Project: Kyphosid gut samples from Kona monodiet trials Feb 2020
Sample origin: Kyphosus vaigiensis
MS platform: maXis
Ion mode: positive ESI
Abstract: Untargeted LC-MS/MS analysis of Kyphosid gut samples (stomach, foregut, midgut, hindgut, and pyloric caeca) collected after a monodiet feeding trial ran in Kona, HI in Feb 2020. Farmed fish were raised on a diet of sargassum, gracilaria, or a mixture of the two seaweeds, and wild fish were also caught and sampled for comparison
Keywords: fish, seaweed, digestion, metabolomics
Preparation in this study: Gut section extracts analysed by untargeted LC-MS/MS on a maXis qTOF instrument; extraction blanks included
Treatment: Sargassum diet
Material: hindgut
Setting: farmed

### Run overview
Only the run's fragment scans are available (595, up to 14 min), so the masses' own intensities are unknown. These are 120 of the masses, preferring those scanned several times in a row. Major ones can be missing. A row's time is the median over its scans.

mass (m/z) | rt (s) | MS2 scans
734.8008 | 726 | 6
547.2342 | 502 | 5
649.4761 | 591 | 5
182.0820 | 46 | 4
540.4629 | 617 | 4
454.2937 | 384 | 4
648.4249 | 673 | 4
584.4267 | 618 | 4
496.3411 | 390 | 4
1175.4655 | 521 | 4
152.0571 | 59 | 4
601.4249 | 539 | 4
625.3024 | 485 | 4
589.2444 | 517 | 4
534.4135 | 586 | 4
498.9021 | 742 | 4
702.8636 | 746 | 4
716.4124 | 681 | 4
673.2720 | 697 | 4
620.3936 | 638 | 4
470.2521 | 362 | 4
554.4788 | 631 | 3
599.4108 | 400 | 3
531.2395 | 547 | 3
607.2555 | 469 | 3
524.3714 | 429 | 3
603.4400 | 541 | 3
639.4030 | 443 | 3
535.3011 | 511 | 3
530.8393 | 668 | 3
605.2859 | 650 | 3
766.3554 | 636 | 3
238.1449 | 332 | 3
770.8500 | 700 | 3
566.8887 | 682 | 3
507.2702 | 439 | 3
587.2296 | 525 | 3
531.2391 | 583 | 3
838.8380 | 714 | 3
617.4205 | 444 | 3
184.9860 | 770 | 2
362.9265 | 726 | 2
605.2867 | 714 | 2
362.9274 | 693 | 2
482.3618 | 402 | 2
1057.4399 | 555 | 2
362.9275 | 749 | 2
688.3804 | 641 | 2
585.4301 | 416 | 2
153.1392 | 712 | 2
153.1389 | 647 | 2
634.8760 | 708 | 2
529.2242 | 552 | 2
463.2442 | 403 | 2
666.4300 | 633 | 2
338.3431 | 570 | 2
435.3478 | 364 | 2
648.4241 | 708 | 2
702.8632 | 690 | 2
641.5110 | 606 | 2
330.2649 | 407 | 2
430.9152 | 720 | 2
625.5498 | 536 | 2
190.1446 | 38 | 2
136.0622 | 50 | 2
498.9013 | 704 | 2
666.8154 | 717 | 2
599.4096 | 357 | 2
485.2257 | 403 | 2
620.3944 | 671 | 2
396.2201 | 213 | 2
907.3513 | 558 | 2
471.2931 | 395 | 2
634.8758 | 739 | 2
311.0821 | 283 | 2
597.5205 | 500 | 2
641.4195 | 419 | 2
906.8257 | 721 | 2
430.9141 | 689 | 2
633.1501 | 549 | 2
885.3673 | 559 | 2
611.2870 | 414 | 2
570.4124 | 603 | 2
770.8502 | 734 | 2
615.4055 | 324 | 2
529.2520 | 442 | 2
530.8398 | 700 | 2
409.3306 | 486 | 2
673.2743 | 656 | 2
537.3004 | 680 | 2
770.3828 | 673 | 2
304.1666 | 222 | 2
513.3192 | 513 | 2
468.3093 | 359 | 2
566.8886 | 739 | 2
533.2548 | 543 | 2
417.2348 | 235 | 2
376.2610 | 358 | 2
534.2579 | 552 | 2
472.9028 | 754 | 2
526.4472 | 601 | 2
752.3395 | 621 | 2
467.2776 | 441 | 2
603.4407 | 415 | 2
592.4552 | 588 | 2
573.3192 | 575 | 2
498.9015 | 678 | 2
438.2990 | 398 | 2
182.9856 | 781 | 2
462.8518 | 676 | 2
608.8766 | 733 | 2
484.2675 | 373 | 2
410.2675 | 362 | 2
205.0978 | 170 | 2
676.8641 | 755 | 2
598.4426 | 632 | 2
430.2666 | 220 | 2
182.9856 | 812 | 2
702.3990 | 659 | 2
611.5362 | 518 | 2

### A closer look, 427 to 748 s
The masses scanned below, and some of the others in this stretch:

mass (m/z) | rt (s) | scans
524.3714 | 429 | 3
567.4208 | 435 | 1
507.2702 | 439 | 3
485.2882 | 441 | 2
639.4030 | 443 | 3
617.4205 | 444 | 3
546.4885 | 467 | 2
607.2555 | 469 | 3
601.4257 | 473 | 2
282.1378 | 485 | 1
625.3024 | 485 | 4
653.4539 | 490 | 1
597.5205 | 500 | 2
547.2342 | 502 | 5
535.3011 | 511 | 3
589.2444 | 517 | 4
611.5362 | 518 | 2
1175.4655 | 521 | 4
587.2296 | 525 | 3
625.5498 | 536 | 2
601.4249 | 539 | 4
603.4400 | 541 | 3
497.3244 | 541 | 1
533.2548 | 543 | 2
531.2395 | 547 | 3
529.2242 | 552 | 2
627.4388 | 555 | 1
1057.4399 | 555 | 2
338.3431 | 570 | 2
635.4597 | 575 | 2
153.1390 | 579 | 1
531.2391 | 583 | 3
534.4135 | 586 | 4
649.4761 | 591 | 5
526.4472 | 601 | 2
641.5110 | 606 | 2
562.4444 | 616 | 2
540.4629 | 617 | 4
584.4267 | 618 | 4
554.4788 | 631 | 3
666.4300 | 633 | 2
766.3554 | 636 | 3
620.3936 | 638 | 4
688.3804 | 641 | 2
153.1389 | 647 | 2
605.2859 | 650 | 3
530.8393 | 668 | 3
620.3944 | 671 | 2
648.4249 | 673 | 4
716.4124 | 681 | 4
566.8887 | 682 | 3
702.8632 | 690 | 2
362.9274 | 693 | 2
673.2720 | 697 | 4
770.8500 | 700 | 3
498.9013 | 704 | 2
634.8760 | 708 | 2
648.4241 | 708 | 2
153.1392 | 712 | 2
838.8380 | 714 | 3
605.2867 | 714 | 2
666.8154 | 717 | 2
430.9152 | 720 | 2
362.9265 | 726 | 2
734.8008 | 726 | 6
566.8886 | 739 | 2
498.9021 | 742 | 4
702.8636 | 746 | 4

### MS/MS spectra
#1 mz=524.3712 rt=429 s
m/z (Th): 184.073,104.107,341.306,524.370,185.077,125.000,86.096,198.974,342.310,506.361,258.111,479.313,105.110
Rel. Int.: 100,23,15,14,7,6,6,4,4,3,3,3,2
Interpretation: [M+H]+ of LPC 18:0, C26H54NO7P (rule-based lipid annotation).
Peak assignments:
86.096 C5H12N+
104.107 C5H14NO+
125.000 C2H6O4P+
184.073 C5H15NO4P+
341.306 C21H41O3+
524.370 C26H55NO7P+ (precursor)

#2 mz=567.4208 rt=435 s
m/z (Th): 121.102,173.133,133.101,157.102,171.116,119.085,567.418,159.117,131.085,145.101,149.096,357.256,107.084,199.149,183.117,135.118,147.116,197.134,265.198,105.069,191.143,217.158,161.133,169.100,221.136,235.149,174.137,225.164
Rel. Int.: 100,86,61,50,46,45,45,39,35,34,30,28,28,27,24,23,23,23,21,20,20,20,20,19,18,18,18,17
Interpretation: Ion C40H55O2+, likely [M+H]+ of C40H54O2; structure open. Estimated probability 0.91. Likely class: Prenol lipids.
Candidates for C40H54O2 [M+H]+, with the chance of each:
CC(C#CC1=C(C)CC(O)CC1(C)C)=CC=CC(C)=CC=CC=C(C)CCC=C(C)C#CC1=C(C)CC(O)CC1(C)C 0.15
other 0.85
Peak assignments:
105.069 C8H9+
119.085 C9H11+
121.102 C9H13+
131.085 C10H11+
133.101 C10H13+
135.118 C10H15+
145.101 C11H13+
147.116 C11H15+
149.096 C10H13O+
157.102 C12H13+
159.117 C12H15+
161.133 C12H17+
171.116 C13H15+
173.133 C13H17+
183.117 C14H15+
191.143 C13H19O+
199.149 C15H19+
217.158 C15H21O+
225.164 C17H21+
357.256 C27H33+
567.418 C40H55O2+ (precursor)

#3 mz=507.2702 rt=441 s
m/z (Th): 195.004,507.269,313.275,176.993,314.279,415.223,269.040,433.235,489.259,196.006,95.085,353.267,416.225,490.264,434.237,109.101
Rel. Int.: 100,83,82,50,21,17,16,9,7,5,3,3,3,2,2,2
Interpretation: [M+Na]+ of LPG 16:0, C22H45O9P. Estimated probability 0.92.
Peak assignments:
176.993 C3H7NaO5P+
195.004 C3H9NaO6P+
269.040 C6H15NaO8P+
433.235 C21H38O7P+
489.259 C22H43NaO8P+ loss of H2O
507.269 C22H45NaO9P+ (precursor)

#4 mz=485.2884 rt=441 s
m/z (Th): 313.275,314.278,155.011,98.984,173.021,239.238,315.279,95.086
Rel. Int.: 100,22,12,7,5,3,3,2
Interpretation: Comes out with scan 3, and together they fit one molecule, C22H45O9P, as [M+Na]+ there and [M+H]+ here. Lipid LPG 16:0 (C22H45O9P, [M+H]+), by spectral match. Belongs to lysophosphatidylglycerol.
Peak assignments:
155.011 C3H8O5P+
173.021 C3H10O6P+
239.238 C16H31O+
313.275 C19H37O3+

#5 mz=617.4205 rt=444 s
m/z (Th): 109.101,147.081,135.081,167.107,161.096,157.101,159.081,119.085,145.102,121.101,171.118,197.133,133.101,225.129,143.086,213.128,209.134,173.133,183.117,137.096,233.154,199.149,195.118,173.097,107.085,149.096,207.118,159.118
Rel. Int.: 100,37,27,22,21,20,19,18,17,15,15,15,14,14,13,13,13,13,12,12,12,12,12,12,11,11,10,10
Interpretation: Composition C40H57O5+; not identified further. Estimated probability 0.99.
Peak assignments:
107.085 C8H11+
109.101 C8H13+
119.085 C9H11+
121.101 C9H13+
133.101 C10H13+
135.081 C9H11O+
137.096 C9H13O+
143.086 C11H11+
147.081 C10H11O+
149.096 C10H13O+
157.101 C12H13+
159.081 C11H11O+
159.118 C12H15+
161.096 C11H13O+
167.107 C10H15O2+
173.097 C12H13O+
173.133 C13H17+
183.117 C14H15+
195.118 C15H15+
197.133 C15H17+
207.118 C16H15+
213.128 C15H17O+
233.154 C15H21O2+

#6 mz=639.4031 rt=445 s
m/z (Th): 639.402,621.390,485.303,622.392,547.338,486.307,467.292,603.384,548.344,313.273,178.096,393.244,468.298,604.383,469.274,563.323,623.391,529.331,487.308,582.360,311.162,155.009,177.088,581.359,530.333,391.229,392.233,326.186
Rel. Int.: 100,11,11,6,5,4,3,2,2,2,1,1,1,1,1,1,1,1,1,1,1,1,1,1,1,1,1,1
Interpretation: Ion C40H56NaO5+, likely [M+Na]+ of C40H56O5; structure open. Estimated probability 0.98. Likely class: Prenol lipids.
Candidates for C40H56O5 [M+Na]+, with the chance of each:
Fucoxanthinol, CC(C=C=C1C(C)(C)CC(O)CC1(C)O)=CC=CC(C)=CC=CC=C(C)C=CC=C(C)C(=O)CC12OC1(C)CC(O)CC2(C)C 0.29
Allenicmytiloxanthin, CC(C=C=C1C(C)(C)CC(O)CC1(C)O)=CC=CC(C)=CC=CC=C(C)C=CC=C(C)C(O)=CC(=O)C1(C)CC(O)CC1(C)C 0.03
other 0.68
Peak assignments:
177.088 C9H14NaO2+
311.162 C18H24NaO3+
313.273 C19H37O3+
393.244 C26H33O3+
469.274 C32H37O3+
529.331 C35H45O4+
547.338 C33H48NaO5+ loss of C7H8
621.390 C40H54NaO4+ loss of H2O
639.402 C40H56NaO5+ (precursor)

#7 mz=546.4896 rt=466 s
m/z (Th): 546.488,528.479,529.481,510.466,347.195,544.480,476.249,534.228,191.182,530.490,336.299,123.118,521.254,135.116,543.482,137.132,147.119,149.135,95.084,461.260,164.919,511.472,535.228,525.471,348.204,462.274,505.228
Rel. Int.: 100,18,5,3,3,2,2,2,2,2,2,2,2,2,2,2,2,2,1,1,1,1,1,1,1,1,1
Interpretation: Composition C35H64NO3+; not identified further. Estimated probability 0.96.
Peak assignments:
123.118 C9H15+
135.116 C10H15+
137.132 C10H17+
510.466 C35H60NO+ loss of 2 H2O
528.479 C35H62NO2+ loss of H2O
546.488 C35H64NO3+ (precursor)

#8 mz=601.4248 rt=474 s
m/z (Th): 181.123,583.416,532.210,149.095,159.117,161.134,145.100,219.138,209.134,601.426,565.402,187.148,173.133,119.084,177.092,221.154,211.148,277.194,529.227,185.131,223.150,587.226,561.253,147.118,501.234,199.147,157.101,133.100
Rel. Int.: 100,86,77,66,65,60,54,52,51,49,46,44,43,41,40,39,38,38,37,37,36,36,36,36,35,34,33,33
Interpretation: Composition C40H57O4+; not identified further. Estimated probability 1.00.
Peak assignments:
119.084 C9H11+
133.100 C10H13+
145.100 C11H13+
147.118 C11H15+
149.095 C10H13O+
157.101 C12H13+
159.117 C12H15+
177.092 C11H13O2+
181.123 C11H17O2+
187.148 C14H19+
199.147 C15H19+
211.148 C16H19+
219.138 C14H19O2+
221.154 C14H21O2+
277.194 C21H25+
565.402 C40H53O2+ loss of 2 H2O
583.416 C40H55O3+ loss of H2O
601.426 C40H57O4+ (precursor)

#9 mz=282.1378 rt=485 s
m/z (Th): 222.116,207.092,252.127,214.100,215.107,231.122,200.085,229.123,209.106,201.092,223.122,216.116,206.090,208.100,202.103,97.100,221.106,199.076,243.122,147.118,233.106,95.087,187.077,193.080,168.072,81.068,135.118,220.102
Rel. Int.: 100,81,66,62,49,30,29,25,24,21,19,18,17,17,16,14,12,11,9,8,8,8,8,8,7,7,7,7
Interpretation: Precursor loses C2H4O2 to 222.116. Tentative formulas, best first: C11H24NO5S+, score 0.09.

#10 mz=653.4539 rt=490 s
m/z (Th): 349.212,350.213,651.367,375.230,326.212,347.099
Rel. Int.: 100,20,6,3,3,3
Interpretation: Tentative formulas, best first: C39H61N2O6+, score 0.21.

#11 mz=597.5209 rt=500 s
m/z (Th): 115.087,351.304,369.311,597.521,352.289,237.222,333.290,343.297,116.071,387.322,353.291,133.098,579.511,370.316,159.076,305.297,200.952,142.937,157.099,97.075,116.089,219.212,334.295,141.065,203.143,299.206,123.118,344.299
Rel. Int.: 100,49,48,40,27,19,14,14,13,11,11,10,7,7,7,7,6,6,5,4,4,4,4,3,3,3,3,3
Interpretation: Ion C35H69N2O5+, likely [M+H]+ of C35H68N2O5; structure open. Estimated probability 0.98. Likely class: Carboxylic acids and derivatives.
Candidates for C35H68N2O5 [M+H]+, with the chance of each:
CCCCCCCCCCCCCC(=O)OC(CCCCCCCCCCCCC)CC(=O)NC(CCCN)C(=O)O (in silico) 0.16
other 0.84
Peak assignments:
97.075 C5H9N2+
115.087 C5H11N2O+
116.071 C5H10NO2+
159.076 C6H11N2O3+
237.222 C16H29O+
343.297 C19H39N2O3+
369.311 C21H41N2O3+
387.322 C21H43N2O4+
579.511 C35H67N2O4+ loss of H2O
597.521 C35H69N2O5+ (precursor)

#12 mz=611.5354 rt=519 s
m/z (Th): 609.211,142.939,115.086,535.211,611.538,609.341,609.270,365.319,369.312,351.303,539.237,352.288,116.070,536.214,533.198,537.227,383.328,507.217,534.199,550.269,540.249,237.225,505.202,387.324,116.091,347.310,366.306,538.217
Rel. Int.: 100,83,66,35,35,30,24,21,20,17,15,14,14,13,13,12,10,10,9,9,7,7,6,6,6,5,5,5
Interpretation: Ion formula probably C36H71N2O5+.

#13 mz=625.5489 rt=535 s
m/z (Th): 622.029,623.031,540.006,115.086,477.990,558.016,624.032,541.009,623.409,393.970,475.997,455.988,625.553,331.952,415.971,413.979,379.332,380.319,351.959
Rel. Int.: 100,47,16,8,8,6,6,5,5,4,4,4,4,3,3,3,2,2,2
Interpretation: Composition C37H73N2O5+; not identified further. Much of the strong signal is not assigned to this ion.

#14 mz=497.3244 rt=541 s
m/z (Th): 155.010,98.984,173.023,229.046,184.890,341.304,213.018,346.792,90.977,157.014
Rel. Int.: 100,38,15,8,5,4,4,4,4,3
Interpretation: [M+H]+ of LPG O-18:1, C24H49O8P. Estimated probability 0.91.
Peak assignments:
98.984 H4O4P+
155.010 C3H8O5P+
341.304 C21H41O3+

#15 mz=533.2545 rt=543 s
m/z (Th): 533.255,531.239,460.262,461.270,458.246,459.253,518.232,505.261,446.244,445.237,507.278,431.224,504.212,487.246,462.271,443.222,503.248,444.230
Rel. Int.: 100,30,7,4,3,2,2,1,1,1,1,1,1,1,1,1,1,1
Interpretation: Precursor ion composition C32H37O7+; no structure assigned.
Peak assignments:
459.253 C30H35O4+ loss of C2H2O3
460.262 C30H36O4+•
461.270 C30H37O4+ loss of C2O3
505.261 C31H37O6+ loss of CO
533.255 C32H37O7+ (precursor)

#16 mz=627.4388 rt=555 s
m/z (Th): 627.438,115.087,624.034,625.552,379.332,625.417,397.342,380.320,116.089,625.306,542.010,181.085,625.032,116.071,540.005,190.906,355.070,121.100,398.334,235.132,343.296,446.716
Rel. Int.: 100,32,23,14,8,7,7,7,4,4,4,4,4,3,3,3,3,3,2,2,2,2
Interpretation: Small ions: 121.100 C9H13+, 115.087 C5H11N2O+.

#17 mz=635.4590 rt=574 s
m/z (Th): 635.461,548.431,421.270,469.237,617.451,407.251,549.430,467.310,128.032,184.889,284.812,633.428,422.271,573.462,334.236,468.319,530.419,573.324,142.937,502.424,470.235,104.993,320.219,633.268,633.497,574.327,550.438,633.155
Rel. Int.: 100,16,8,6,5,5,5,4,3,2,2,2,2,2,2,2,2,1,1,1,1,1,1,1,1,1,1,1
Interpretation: Ion C34H64N2NaO7+, likely [M+Na]+ of C34H64N2O7; structure open. Estimated probability 0.94. Likely class: Carboxylic acids and derivatives.
Candidates for C34H64N2O7 [M+Na]+, with the chance of each:
CC(C)CCCCCCCCCCC(CC(=O)NCC(=O)NC(CO)C(=O)O)OC(=O)CCCCCCCCCC(C)C (in silico) 0.07
CCCCCCCCCCCCC(=O)OC(CCCCCCCC)CCCCCCC(=O)NCC(=O)NC(CO)C(=O)O 0.06
CC(C)CCCCCCCCCCC(=O)OC(CCCCCCCCCC(C)C)CC(=O)NCC(=O)NC(CO)C(=O)O (in silico) 0.04
CCCCCCCCCCCCCC(=O)OC(CCCCCCC)CCCCCCC(=O)NCC(=O)NC(CO)C(=O)O 0.04
other 0.79
Peak assignments:
128.032 C3H7NNaO3+
320.219 C17H31NNaO3+
407.251 C20H36N2NaO5+
548.431 C33H58NO5+
573.462 C33H62N2NaO4+ loss of CH2O3
617.451 C34H62N2NaO6+ loss of H2O
635.461 C34H64N2NaO7+ (precursor)

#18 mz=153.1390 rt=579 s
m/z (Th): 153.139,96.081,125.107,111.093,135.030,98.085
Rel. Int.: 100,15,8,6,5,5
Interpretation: Composition C9H17N2+; not identified further. Estimated probability 1.00. Likely class: Azepanes.
Peak assignments:
96.081 C6H10N+ loss of C3H7N
125.107 C7H13N2+ loss of C2H4
153.139 C9H17N2+ (precursor)

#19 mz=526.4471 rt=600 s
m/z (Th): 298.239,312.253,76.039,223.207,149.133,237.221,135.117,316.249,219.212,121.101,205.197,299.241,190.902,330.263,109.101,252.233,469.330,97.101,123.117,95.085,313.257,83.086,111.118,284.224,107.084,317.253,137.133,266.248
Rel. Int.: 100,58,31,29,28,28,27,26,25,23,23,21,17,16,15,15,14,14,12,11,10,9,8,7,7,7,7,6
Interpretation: Ion C31H60NO5+, likely [M+H]+ of C31H59NO5; structure open. Estimated probability 0.99. Likely class: Carboxylic acids and derivatives.
Candidates for C31H59NO5 [M+H]+, with the chance of each:
2-(8-tetradecanoyloxypentadecanoylamino)acetic acid, CCCCCCCCCCCCCC(=O)OC(CCCCCCC)CCCCCCC(=O)NCC(=O)O 0.11
CC(C)CCCCCCCCCCC(CC(=O)NCC(=O)O)OC(=O)CCCCCCCCCC(C)C (in silico) 0.04
2-(8-tridecanoyloxyhexadecanoylamino)acetic acid, CCCCCCCCCCCCC(=O)OC(CCCCCCCC)CCCCCCC(=O)NCC(=O)O 0.04
CCCCCCCCCCCCCC(CC(=O)NCC(=O)O)OC(=O)CCCCCCCCCCCC (in silico) 0.03
CC(C)CCCCCCCCCCC(=O)OC(CCCCCCCCCC(C)C)CC(=O)NCC(=O)O (in silico) 0.03
other 0.75
Peak assignments:
76.039 C2H6NO2+
83.086 C6H11+
95.085 C7H11+
97.101 C7H13+
109.101 C8H13+
121.101 C9H13+
123.117 C9H15+
135.117 C10H15+
137.133 C10H17+
149.133 C11H17+
237.221 C16H29O+
252.233 C16H30NO+
266.248 C17H32NO+
312.253 C18H34NO3+
316.249 C17H34NO4+
330.263 C18H36NO4+

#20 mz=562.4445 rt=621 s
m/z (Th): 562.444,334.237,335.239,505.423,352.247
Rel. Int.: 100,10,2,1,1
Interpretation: Ion C32H61NNaO5+, likely [M+Na]+ of C32H61NO5; structure open. A better scan would help confirm this. Estimated probability 0.89.
Candidates for C32H61NO5 [M+Na]+, with the chance of each:
2-(8-tetradecanoyloxyhexadecanoylamino)acetic acid, CCCCCCCCCCCCCC(=O)OC(CCCCCCCC)CCCCCCC(=O)NCC(=O)O 0.12
CC(C)CCCCCCCCCCC(=O)OC(CCCCCCCCCCC(C)C)CC(=O)NCC(=O)O 0.05
CCCCCCCCCCCCCC(=O)OC(CCCCCCCCCCCCC)CC(=O)NCC(=O)O (in silico) 0.04
other 0.79
Peak assignments:
334.237 C18H33NNaO3+
562.444 C32H61NNaO5+ (precursor)

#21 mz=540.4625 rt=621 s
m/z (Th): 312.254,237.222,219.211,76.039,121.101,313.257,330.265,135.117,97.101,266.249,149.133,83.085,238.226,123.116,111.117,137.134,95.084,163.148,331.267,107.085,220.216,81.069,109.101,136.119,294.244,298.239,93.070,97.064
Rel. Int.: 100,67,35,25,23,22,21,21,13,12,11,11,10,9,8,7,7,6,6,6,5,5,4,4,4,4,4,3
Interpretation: Appears at about the same time as scan 20, and the two masses fit one molecule, C32H61NO5, as [M+Na]+ there and [M+H]+ here. That would make the ion C32H62NO5+.
Candidates for C32H61NO5 [M+H]+, with the chance of each:
CCCCCCCCCCCCCC(=O)OC(CCCCCCCCCCCCC)CC(=O)NCC(=O)O (in silico) 0.12
CC(C)CCCCCCCCCCC(=O)OC(CCCCCCCCCCC(C)C)CC(=O)NCC(=O)O 0.07
2-(8-tetradecanoyloxyhexadecanoylamino)acetic acid, CCCCCCCCCCCCCC(=O)OC(CCCCCCCC)CCCCCCC(=O)NCC(=O)O 0.05
other 0.76
Peak assignments:
76.039 C2H6NO2+
81.069 C6H9+
83.085 C6H11+
97.101 C7H13+
107.085 C8H11+
109.101 C8H13+
111.117 C8H15+
121.101 C9H13+
123.116 C9H15+
135.117 C10H15+
149.133 C11H17+
163.148 C12H19+
219.211 C16H27+
237.222 C16H29O+
266.249 C17H32NO+
312.254 C18H34NO3+
330.265 C18H36NO4+

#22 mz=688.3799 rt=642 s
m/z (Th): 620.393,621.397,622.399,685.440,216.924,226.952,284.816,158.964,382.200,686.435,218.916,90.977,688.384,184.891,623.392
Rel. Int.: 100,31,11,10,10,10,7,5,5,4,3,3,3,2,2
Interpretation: Tentative formulas, best first: C32H60NNaO11P+, score 0.13.

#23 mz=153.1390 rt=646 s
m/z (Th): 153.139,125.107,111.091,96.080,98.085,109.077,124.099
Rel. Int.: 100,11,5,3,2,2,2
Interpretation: Composition C9H17N2+; not identified further. Estimated probability 1.00. Likely class: Azepanes.
Peak assignments:
96.080 C6H10N+ loss of C3H7N
111.091 C6H11N2+ loss of C3H6
125.107 C7H13N2+ loss of C2H4
153.139 C9H17N2+ (precursor)

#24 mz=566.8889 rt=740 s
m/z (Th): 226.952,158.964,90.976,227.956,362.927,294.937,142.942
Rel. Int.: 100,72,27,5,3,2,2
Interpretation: Reads as salt cluster ion. Estimated probability 0.80.

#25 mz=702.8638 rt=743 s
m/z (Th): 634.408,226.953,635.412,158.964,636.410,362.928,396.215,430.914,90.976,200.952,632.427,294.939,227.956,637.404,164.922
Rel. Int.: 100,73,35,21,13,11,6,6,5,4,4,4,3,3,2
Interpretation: Reads as salt cluster ion. A better scan would help confirm this. Estimated probability 0.78.

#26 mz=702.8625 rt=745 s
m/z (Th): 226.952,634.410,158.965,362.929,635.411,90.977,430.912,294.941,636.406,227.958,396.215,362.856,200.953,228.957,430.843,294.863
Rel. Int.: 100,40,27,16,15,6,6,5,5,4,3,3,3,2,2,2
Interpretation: Reads as salt cluster ion. A better scan would help confirm this. Estimated probability 0.80.

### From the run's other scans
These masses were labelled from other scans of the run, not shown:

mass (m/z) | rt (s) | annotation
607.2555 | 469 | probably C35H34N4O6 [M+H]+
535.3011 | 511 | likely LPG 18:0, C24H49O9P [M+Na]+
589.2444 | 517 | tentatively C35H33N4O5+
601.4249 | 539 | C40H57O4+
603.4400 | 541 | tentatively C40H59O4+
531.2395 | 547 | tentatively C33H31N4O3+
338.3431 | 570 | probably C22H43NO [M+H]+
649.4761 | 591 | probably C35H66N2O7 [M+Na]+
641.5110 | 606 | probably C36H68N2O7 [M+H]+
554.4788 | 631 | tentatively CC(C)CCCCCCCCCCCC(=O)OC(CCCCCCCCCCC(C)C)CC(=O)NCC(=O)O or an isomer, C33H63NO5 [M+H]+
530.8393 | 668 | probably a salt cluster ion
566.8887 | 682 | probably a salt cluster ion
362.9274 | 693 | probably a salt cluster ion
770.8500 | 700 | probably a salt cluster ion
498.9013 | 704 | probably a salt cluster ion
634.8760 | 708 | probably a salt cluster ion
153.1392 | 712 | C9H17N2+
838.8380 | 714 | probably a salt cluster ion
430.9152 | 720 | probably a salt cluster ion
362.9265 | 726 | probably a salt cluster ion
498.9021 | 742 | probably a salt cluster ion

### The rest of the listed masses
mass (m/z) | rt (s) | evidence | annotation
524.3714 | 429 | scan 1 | LPC 18:0, C26H54NO7P [M+H]+
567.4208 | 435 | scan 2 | probably C40H54O2 [M+H]+
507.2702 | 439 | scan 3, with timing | probably [M+Na]+ of the molecule that gives 485.2882 (putatively LPG 16:0)
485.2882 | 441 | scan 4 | putatively LPG 16:0, C22H45O9P [M+H]+
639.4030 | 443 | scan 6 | probably C40H56O5 [M+Na]+
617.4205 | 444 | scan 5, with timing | probably [M+H]+ of the molecule that gives 639.4030 (C40H56O5)
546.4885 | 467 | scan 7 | C35H64NO3+
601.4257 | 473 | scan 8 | C40H57O4+
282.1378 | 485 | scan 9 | unknown
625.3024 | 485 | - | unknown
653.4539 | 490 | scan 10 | unknown
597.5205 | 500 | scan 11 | probably C35H68N2O5 [M+H]+
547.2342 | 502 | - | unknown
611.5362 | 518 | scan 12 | tentatively C36H71N2O5+
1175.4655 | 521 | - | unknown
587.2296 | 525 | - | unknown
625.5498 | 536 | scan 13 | probably C37H73N2O5+ (the spectrum may be mixed)
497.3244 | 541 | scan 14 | LPG O-18:1, C24H49O8P [M+H]+
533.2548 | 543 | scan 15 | C32H37O7+
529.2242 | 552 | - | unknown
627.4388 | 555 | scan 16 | unknown
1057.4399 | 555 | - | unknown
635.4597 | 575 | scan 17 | probably C34H64N2O7 [M+Na]+
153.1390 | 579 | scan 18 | C9H17N2+
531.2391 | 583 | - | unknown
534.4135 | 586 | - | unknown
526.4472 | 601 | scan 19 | probably C31H59NO5 [M+H]+
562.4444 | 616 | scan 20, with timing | probably [M+Na]+ of the molecule that gives 540.4629 (C32H61NO5)
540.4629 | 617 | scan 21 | probably C32H61NO5 [M+H]+
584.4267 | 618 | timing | probably [M+2Na-H]+ of the molecule that gives 540.4629 (C32H61NO5)
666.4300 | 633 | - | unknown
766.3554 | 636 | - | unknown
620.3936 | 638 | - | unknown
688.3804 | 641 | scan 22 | unknown
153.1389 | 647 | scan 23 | C9H17N2+
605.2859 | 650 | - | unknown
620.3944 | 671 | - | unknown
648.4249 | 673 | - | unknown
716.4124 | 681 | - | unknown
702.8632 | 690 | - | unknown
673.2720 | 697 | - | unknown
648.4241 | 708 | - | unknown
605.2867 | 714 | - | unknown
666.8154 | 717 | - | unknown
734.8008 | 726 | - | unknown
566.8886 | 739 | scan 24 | probably a salt cluster ion
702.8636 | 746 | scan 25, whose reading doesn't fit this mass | unknown

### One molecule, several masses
- At 441 s, 2 masses probably come from one molecule, putatively LPG 16:0 (C22H45O9P): 485.2882 [M+H]+ and 507.2702 [M+Na]+.
- At 443 s, 2 masses probably come from one molecule, C40H56O5: 639.4030 [M+Na]+ and 617.4205 [M+H]+.
- At 617 s, 3 masses probably come from one molecule, C32H61NO5: 540.4629 [M+H]+, 562.4444 [M+Na]+ and 584.4267 [M+2Na-H]+.